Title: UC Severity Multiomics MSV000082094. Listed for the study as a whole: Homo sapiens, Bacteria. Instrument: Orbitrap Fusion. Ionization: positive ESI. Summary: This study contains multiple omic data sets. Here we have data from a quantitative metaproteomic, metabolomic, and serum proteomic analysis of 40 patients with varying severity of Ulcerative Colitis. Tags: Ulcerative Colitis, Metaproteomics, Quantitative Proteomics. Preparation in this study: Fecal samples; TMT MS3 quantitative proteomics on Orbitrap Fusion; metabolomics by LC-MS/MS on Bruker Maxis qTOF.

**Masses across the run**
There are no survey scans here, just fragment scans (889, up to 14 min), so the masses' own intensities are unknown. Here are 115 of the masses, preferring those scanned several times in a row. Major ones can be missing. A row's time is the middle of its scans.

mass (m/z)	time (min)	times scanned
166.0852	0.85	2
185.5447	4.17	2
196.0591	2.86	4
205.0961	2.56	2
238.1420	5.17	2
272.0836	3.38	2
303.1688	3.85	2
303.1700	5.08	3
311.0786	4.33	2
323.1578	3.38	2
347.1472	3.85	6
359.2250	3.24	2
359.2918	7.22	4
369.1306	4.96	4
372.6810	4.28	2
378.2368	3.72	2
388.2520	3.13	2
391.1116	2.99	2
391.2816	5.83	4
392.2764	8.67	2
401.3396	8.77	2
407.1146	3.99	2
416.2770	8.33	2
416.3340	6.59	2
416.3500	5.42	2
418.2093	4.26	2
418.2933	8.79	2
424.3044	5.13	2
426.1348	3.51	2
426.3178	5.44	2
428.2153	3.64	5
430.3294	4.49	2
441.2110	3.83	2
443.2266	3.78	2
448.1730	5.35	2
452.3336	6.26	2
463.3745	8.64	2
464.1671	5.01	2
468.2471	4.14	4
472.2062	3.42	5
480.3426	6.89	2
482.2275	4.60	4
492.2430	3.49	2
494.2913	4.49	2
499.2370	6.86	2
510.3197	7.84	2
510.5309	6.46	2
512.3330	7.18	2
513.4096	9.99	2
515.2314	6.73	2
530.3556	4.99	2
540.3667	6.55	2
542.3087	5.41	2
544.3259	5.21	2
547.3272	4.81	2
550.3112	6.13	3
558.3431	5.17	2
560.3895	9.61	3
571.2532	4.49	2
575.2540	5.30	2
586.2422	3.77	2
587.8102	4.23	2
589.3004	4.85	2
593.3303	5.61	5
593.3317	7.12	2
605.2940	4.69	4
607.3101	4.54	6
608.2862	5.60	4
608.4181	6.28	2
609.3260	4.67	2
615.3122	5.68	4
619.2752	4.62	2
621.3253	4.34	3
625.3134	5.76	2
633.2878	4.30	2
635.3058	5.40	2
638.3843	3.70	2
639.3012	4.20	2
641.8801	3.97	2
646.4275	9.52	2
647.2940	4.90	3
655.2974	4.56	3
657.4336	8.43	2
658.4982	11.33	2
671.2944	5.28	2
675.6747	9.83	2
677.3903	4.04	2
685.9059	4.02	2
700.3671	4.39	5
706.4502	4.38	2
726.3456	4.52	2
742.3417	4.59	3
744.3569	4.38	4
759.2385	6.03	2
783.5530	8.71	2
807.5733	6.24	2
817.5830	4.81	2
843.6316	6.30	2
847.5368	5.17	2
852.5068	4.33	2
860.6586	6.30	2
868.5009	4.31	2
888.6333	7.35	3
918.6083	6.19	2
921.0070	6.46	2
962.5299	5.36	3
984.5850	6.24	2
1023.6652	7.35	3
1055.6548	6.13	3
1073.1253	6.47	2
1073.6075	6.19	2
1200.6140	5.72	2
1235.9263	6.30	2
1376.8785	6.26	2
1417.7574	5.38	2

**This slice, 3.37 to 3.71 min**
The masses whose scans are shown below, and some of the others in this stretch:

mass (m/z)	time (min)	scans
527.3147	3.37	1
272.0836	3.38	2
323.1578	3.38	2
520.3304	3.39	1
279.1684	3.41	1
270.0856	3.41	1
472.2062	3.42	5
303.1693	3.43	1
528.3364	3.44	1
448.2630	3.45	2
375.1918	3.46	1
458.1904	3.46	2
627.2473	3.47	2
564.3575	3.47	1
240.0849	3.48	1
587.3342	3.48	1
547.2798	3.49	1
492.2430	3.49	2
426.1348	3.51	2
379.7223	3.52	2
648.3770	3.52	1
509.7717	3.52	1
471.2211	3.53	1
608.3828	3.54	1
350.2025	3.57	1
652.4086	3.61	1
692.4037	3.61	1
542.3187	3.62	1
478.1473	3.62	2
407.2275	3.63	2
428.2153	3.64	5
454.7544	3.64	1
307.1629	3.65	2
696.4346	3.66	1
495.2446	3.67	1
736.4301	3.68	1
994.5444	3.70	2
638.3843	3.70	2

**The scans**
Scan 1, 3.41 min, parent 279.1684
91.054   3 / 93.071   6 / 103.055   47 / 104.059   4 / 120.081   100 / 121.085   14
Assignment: Composition C15H23N2O3+; not identified further. (p = 1.00). Likely class: Carboxylic acids and derivatives.
Peak formulas, by exact mass:
93.071 C7H9+
103.055 C8H7+
120.081 C8H10N+

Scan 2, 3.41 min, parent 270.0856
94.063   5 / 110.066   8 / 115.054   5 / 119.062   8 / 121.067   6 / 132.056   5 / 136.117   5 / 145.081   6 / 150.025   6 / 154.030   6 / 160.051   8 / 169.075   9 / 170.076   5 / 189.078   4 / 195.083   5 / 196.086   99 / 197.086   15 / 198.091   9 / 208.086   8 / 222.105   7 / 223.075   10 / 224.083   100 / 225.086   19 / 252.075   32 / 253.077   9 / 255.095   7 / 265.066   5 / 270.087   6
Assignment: C14H12N3O3+; most likely C14H11N3O3 as [M+H]+. No structure assigned. (p = 0.88).
Peak formulas, by exact mass:
94.063 C6H8N+
115.054 C9H7+
132.056 C7H6N3+
169.075 C11H9N2+
196.086 C12H10N3+ loss of C2H2O3
208.086 C13H10N3+ loss of CH2O3
224.083 C13H10N3O+ loss of CH2O2
252.075 C14H10N3O2+ loss of H2O
270.087 precursor

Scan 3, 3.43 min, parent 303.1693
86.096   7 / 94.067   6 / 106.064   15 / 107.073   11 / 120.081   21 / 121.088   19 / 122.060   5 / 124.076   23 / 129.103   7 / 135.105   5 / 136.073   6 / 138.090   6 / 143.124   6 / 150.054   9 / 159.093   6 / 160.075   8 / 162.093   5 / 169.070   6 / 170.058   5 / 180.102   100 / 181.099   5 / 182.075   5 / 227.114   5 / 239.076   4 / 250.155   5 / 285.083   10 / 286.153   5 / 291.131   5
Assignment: Tentative formulas, best first: C17H23N2O3+ 0.55. If right, neutral C17H22N2O3, [M+H]+. Assuming C17H23N2O3+: fragments: 181.099 C14H13+, 180.102 C10H14NO2+, 170.058 C11H8NO+, 160.075 C10H10NO+, 150.054 C8H8NO2+, 138.090 C8H12NO+, 129.103 C6H13N2O+, 124.076 C7H10NO+, 122.060 C7H8NO+, 120.081 C8H10N+, 106.064 C7H8N+, 86.096 C5H12N+. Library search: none.

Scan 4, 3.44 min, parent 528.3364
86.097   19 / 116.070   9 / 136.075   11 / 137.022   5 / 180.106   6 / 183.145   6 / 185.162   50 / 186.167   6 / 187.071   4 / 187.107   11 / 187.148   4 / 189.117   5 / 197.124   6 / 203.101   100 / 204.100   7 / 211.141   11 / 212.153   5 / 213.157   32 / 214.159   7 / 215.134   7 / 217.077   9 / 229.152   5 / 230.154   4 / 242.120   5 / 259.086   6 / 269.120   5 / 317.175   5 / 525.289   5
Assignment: By mass alone: 116.070 C5H10NO2+, 86.097 C5H12N+. Often a marker: 86.097 (leucine or isoleucine immonium); isomers are possible. No confident formula. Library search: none.

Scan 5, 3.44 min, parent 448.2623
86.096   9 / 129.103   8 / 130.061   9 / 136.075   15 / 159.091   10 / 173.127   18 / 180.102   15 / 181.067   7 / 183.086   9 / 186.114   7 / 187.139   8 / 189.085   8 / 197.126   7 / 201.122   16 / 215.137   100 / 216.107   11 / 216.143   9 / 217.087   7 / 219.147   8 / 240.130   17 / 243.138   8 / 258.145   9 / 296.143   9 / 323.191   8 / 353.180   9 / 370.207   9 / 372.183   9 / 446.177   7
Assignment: By mass alone: 129.103 C6H13N2O+, 86.096 C5H12N+. No confident formula. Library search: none.

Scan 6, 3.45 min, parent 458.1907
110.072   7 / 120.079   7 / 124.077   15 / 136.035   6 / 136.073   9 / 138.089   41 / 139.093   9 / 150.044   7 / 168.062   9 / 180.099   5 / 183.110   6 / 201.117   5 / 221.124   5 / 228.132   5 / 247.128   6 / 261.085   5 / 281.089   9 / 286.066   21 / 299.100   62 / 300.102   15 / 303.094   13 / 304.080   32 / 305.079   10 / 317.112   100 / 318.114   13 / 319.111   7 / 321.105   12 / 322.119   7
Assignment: Tentative composition C23H28N3O7+. (p = 0.82).
Peak formulas, by exact mass:
110.072 C5H8N3+
120.079 C8H10N+
124.077 C7H10NO+
138.089 C8H12NO+
228.132 C10H18N3O3+
247.128 C10H19N2O5+
261.085 C13H13N2O4+
286.066 C10H12N3O7+
299.100 C16H15N2O4+
303.094 C15H15N2O5+
304.080 C15H14NO6+
305.079 C14H13N2O6+
317.112 C16H17N2O5+
321.105 C15H17N2O6+
322.119 C18H16N3O3+

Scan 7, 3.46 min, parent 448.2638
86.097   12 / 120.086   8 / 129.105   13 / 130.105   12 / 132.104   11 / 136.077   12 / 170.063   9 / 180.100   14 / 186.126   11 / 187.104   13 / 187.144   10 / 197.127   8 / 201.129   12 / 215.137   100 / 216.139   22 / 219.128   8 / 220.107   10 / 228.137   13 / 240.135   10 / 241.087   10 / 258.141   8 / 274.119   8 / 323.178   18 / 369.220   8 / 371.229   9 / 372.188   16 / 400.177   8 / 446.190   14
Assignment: By mass alone: 86.097 C5H12N+. No confident formula. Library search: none.

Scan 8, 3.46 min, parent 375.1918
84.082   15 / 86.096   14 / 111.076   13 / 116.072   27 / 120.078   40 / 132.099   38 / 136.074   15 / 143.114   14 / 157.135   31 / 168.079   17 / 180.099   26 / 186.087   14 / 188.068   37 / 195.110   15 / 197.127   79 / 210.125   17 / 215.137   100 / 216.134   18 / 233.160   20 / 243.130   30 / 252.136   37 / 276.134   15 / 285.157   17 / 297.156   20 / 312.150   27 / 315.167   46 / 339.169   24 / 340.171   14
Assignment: By mass alone: 157.135 C8H17N2O+, 116.072 C5H10NO2+, 86.096 C5H12N+, 84.082 C5H10N+. Often a marker: 84.082 (lysine or pipecolate immonium); isomers are possible. No confident formula. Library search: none.

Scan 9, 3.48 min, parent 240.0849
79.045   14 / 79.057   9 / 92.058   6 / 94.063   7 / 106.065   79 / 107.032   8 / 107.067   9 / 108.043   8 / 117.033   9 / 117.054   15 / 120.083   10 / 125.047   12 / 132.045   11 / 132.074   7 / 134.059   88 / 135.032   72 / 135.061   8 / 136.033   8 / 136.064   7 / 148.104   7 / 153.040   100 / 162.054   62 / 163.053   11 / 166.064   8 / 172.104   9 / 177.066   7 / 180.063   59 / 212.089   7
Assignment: C11H14NO5+; most likely C11H13NO5 as [M+H]+. No structure assigned. (p = 0.95).
Peak formulas, by exact mass:
106.065 C7H8N+
107.032 C3H7O4+
108.043 C6H6NO+
117.033 C8H5O+
117.054 C5H9O3+
132.045 C8H6NO+
134.059 C8H8NO+
162.054 C9H8NO2+ loss of C2H6O3
180.063 C9H10NO3+ loss of C2H4O2
212.089 C10H14NO4+ loss of CO

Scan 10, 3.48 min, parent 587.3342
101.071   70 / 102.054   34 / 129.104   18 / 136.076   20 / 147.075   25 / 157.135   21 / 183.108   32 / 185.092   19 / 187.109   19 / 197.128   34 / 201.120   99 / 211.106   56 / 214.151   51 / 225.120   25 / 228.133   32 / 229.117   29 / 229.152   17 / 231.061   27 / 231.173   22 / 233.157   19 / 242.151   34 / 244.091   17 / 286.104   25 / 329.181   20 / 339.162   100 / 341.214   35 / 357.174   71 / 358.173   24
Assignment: C26H47N6O9+; most likely C26H46N6O9 as [M+H]+. No structure assigned. (p = 0.93). Likely class: Carboxylic acids and derivatives.
Peak formulas, by exact mass:
101.071 C4H9N2O+
136.076 C8H10NO+
183.108 C4H15N4O4+
185.092 C8H13N2O3+
187.109 C8H15N2O3+
197.128 C10H17N2O2+
211.106 C10H15N2O3+
225.120 C6H17N4O5+
228.133 C10H18N3O3+
229.117 C10H17N2O4+
231.173 C16H23O+
244.091 C9H14N3O5+
358.173 C14H24N5O6+

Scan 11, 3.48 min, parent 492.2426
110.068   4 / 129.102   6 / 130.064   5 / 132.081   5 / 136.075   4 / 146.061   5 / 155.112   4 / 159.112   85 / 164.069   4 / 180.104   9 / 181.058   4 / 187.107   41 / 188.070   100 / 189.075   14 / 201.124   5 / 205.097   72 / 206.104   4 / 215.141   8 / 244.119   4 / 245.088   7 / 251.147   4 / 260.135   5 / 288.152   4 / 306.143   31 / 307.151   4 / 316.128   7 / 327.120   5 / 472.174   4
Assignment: C23H34N5O7+; most likely C23H33N5O7 as [M+H]+. No structure assigned. (p = 0.96).
Peak formulas, by exact mass:
129.102 C6H13N2O+
130.064 C9H8N+
132.081 C9H10N+
159.112 C7H15N2O2+
187.107 C8H15N2O3+
188.070 C11H10NO2+
201.124 C9H17N2O3+
205.097 C11H13N2O2+
245.088 C8H13N4O5+
260.135 C9H18N5O4+
316.128 C16H18N3O4+
Structure candidates for C23H33N5O7 [M+H]+, most likely first:
CC(C)C(NC(=O)C(N)CO)C(=O)NC(C(=O)NC(Cc1c[nH]c2ccccc12)C(=O)O)C(C)O (in silico) 21%
none of these 79%

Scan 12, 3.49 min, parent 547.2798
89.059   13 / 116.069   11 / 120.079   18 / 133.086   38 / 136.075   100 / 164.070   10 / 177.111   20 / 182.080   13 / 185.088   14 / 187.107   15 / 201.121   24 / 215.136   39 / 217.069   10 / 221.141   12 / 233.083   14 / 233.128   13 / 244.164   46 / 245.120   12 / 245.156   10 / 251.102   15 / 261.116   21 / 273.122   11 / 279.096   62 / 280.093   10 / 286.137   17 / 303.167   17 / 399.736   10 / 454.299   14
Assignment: By mass alone: 116.069 C5H10NO2+, 89.059 C4H9O2+. No confident formula. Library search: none.

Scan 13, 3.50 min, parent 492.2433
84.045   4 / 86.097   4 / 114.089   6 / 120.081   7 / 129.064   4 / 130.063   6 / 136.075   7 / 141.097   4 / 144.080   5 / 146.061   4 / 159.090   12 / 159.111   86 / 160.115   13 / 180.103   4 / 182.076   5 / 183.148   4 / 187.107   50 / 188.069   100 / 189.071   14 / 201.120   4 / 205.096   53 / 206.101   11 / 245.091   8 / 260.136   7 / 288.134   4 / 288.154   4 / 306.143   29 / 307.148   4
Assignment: C23H34N5O7+; most likely C23H33N5O7 as [M+H]+. No structure assigned. (p = 0.96).
Peak formulas, by exact mass:
84.045 C4H6NO+
86.097 C5H12N+
120.081 C8H10N+
136.075 C8H10NO+
144.080 C10H10N+
159.090 C10H11N2+
182.076 C4H12N3O5+
187.107 C8H15N2O3+
188.069 C11H10NO2+
205.096 C11H13N2O2+
245.091 C13H13N2O3+
260.136 C9H18N5O4+
288.134 C15H18N3O3+
306.143 C15H20N3O4+
Structure candidates for C23H33N5O7 [M+H]+, most likely first:
CC(C)C(NC(=O)C(N)CO)C(=O)NC(C(=O)NC(Cc1c[nH]c2ccccc12)C(=O)O)C(C)O (in silico) 21%
none of these 79%

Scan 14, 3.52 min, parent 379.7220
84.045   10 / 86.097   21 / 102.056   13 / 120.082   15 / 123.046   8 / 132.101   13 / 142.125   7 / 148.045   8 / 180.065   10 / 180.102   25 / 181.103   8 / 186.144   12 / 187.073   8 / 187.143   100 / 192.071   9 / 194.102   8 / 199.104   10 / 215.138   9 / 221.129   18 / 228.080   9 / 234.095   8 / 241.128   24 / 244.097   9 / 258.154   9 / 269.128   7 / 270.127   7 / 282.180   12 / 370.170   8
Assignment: By mass alone: 86.097 C5H12N+, 84.045 C4H6NO+. Often a marker: 86.097 (leucine or isoleucine immonium); isomers are possible. No confident formula. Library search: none.

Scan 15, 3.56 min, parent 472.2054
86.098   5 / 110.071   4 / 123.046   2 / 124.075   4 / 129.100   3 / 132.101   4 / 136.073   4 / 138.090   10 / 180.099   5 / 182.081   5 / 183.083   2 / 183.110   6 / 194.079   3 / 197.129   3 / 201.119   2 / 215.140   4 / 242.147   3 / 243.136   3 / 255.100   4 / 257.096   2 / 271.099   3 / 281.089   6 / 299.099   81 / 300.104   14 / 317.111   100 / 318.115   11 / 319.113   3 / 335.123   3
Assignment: Tentative composition C24H30N3O7+. (p = 0.51).
Peak formulas, by exact mass:
86.098 C5H12N+
110.071 C5H8N3+
124.075 C7H10NO+
138.090 C8H12NO+
182.081 C9H12NO3+
281.089 C16H13N2O3+
317.111 C16H17N2O5+

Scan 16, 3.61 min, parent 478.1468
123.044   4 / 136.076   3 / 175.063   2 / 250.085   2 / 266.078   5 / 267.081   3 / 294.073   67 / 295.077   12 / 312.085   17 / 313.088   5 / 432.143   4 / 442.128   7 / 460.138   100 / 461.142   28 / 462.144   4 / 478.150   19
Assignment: Mass differences fit H2O to 460.138. Tentative formulas, best first: C26H24NO8+ 0.71; C24H23F3NO6+ 0.08. Assuming C26H24NO8+: fragments: 460.138 C26H22NO7+, 442.128 C26H20NO6+, 432.143 C25H22NO6+, 312.085 C17H14NO5+, 294.073 C17H12NO4+, 123.044 C7H7O2+. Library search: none.

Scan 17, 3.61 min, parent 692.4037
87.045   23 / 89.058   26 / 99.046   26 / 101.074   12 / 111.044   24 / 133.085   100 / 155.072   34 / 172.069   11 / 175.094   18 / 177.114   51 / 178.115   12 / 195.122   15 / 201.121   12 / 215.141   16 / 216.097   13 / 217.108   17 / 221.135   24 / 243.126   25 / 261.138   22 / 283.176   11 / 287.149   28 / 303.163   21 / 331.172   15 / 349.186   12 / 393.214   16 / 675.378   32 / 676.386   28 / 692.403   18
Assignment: Composition C30H62NO16+; not identified further. (p = 0.95).
Peak formulas, by exact mass:
87.045 C4H7O2+
89.058 C4H9O2+
111.044 C6H7O2+
133.085 C6H13O3+
195.122 C8H19O5+
215.141 C15H19O+
217.108 C10H17O5+
283.176 C12H27O7+
287.149 C14H23O6+
349.186 C16H29O8+
675.378 C30H59O16+ loss of NH3
692.403 precursor

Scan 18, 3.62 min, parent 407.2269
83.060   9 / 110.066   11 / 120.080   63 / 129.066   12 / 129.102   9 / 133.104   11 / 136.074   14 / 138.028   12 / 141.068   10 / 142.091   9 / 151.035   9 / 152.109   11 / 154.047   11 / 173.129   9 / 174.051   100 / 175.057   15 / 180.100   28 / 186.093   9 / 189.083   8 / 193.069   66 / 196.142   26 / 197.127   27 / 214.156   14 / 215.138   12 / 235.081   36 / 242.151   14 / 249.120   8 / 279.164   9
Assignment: No confident formula. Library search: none.

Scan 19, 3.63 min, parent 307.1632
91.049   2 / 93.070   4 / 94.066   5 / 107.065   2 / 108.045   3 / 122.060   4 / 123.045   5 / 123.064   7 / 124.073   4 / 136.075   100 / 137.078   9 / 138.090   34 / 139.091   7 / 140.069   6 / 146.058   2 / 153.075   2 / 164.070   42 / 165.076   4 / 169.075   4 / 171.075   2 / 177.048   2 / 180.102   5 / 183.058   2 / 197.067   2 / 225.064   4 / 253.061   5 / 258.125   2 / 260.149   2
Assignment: Tentative composition C16H23N2O4+. A better scan would help confirm this. (p = 0.77).
Peak formulas, by exact mass:
94.066 C6H8N+
122.060 C7H8NO+
123.045 C7H7O2+
123.064 C4H11O4+
136.075 C8H10NO+
138.090 C8H12NO+
140.069 C7H10NO2+
164.070 C9H10NO2+
180.102 C10H14NO2+

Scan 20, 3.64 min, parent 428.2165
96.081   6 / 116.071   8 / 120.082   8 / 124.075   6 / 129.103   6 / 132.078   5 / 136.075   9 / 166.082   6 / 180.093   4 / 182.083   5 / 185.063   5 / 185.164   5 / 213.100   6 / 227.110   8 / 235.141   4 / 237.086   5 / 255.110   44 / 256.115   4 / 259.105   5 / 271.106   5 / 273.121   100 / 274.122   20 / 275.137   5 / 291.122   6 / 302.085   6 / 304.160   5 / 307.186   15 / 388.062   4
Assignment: Tentative composition C23H30N3O5+. (p = 0.52).
Peak formulas, by exact mass:
96.081 C6H10N+
116.071 C5H10NO2+
120.082 C8H10N+
124.075 C7H10NO+
129.103 C6H13N2O+
136.075 C8H10NO+
166.082 C4H12N3O4+
185.164 C10H21N2O+
213.100 C13H13N2O+
237.086 C11H13N2O4+
259.105 C14H15N2O3+
271.106 C15H15N2O3+
273.121 C15H17N2O3+
275.137 C15H19N2O3+
291.122 C16H19O5+

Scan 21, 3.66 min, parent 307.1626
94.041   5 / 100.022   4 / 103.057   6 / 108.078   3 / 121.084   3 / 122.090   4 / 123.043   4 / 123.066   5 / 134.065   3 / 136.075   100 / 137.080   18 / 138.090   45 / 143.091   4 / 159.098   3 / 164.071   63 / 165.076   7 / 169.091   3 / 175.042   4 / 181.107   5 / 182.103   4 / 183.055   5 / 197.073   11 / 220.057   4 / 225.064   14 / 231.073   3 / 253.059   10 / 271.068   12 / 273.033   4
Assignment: Tentative composition C16H23N2O4+. A better scan would help confirm this. (p = 0.77).
Peak formulas, by exact mass:
123.066 C4H11O4+
136.075 C8H10NO+
138.090 C8H12NO+
164.071 C9H10NO2+

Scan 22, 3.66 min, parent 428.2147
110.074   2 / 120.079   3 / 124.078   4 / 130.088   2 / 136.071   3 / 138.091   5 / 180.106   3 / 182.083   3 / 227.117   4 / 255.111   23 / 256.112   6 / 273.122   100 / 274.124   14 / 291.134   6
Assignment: Composition C23H30N3O5+; not identified further. (p = 0.97).
Peak formulas, by exact mass:
138.091 C8H12NO+
227.117 C14H15N2O+
255.111 C15H15N2O2+
273.122 C15H17N2O3+
291.134 C15H19N2O4+

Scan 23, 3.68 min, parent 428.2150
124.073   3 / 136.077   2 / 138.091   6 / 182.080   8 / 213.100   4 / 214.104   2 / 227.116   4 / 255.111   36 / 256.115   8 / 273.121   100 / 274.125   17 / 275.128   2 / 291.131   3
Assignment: Composition C23H30N3O5+; not identified further. (p = 0.97).
Peak formulas, by exact mass:
138.091 C8H12NO+
182.080 C9H12NO3+
227.116 C14H15N2O+
255.111 C15H15N2O2+
273.121 C15H17N2O3+

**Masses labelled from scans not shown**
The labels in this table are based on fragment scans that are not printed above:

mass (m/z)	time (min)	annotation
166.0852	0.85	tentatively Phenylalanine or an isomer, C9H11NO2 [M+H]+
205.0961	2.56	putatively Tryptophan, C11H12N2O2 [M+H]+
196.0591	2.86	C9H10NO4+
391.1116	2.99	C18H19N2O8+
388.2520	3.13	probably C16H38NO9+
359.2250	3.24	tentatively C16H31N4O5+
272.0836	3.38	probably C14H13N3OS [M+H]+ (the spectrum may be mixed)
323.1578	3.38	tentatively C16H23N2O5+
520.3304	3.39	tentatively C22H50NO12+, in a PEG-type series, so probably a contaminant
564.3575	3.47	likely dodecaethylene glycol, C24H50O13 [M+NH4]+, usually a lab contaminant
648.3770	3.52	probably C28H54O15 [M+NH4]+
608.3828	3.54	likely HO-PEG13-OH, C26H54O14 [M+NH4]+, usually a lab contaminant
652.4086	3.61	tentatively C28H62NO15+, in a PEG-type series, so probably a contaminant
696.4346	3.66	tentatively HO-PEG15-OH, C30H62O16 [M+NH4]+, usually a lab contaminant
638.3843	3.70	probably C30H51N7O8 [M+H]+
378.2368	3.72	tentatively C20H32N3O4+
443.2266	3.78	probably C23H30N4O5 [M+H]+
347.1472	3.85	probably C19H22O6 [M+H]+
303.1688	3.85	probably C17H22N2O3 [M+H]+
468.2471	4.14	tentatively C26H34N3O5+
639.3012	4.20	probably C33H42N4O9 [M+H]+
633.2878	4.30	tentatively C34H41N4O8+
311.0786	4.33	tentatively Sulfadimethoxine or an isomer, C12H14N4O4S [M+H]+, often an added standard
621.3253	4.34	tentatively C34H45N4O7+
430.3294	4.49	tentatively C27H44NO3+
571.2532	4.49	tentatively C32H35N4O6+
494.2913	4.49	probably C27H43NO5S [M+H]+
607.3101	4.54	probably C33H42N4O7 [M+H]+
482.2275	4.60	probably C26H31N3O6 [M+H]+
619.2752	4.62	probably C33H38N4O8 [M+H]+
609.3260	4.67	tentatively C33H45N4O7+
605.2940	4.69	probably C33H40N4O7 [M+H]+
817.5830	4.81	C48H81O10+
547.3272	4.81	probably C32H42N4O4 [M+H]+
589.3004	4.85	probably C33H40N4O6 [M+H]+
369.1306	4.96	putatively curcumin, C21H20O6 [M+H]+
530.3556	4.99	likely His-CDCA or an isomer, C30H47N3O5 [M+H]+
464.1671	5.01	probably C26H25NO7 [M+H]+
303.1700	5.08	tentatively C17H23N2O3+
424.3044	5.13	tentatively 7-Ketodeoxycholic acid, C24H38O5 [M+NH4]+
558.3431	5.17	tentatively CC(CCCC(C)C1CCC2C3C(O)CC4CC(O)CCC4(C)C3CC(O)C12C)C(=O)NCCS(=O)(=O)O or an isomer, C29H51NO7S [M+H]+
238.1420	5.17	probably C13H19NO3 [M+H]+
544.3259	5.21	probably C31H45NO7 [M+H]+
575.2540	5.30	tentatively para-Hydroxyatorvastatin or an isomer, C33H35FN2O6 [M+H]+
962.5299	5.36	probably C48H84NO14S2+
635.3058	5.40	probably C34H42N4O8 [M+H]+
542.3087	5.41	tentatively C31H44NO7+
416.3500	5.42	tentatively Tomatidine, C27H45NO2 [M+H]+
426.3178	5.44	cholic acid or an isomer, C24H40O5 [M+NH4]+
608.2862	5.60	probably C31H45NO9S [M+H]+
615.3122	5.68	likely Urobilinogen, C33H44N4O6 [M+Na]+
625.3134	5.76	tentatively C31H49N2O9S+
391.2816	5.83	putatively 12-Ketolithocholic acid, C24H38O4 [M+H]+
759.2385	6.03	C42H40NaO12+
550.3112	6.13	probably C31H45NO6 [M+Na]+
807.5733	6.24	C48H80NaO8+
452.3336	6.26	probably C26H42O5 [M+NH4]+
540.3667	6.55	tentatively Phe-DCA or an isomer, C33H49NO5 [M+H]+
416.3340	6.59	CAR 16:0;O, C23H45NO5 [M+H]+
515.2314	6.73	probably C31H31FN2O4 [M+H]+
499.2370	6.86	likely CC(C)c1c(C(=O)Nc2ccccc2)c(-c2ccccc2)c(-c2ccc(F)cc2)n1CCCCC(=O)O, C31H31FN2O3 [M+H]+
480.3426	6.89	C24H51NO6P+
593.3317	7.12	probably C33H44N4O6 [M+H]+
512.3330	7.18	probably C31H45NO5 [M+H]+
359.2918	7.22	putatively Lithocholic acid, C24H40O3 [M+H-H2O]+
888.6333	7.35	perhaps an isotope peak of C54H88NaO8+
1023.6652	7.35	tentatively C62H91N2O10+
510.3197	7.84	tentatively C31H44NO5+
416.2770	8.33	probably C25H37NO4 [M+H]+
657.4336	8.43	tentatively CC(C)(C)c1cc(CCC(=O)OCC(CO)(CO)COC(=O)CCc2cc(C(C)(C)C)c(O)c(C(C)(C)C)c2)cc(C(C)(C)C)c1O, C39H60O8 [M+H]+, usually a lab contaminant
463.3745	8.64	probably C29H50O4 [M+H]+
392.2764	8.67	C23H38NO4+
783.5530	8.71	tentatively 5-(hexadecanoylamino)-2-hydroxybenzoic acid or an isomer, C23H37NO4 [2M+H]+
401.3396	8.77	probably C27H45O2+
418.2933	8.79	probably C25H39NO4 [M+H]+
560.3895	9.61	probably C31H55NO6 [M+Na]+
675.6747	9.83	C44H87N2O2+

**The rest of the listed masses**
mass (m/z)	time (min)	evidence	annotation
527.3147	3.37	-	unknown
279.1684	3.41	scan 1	C15H23N2O3+
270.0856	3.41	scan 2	probably C14H11N3O3 [M+H]+
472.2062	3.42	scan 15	tentatively C24H30N3O7+
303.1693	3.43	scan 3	unknown
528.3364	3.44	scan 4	unknown
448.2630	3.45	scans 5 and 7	unknown
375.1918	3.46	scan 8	unknown
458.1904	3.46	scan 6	tentatively C23H28N3O7+
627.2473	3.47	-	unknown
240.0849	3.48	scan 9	probably C11H13NO5 [M+H]+
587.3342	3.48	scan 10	probably C26H46N6O9 [M+H]+
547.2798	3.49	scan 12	unknown
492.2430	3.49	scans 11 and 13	probably C23H33N5O7 [M+H]+
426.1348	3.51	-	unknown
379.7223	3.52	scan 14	unknown
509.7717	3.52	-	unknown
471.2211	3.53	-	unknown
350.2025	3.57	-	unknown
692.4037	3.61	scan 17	C30H62NO16+
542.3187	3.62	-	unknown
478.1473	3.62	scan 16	unknown
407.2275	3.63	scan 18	unknown
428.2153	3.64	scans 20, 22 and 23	tentatively C23H30N3O5+
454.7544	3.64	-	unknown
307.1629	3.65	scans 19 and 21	tentatively C16H23N2O4+
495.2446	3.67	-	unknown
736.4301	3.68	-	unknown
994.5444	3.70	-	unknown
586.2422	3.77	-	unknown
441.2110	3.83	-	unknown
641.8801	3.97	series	likely an ethoxylated polymer, in a series 44.026 Da apart in neutral mass
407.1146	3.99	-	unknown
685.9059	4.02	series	likely an ethoxylated polymer, in a series 44.026 Da apart in neutral mass
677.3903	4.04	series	likely an ethoxylated polymer, in a series 44.026 Da apart in neutral mass
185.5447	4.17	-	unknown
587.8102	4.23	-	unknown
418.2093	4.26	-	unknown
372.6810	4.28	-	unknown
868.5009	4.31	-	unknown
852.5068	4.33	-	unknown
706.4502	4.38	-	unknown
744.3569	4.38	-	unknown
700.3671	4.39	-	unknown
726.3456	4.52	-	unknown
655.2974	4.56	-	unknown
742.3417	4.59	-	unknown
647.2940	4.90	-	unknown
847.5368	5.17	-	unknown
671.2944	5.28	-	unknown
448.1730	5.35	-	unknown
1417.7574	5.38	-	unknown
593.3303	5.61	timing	probably [M+H]+ of the molecule that gives 615.3122 (likely Urobilinogen)
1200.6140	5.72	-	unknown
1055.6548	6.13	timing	probably [2M+H]+ of the molecule that gives 550.3112 (C31H45NO6)
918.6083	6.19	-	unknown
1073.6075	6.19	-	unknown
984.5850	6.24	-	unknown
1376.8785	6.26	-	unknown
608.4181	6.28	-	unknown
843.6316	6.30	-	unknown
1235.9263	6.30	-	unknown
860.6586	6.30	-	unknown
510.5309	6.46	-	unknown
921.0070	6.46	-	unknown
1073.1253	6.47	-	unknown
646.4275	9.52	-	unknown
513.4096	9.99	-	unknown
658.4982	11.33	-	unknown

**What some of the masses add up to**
- At 5.68 min, 2 masses probably come from one molecule, likely Urobilinogen (C33H44N4O6): 615.3122 [M+Na]+ and 593.3303 [M+H]+.
- At 6.13 min, 2 masses probably come from one molecule, C31H45NO6: 550.3112 [M+Na]+ and 1055.6548 [2M+H]+.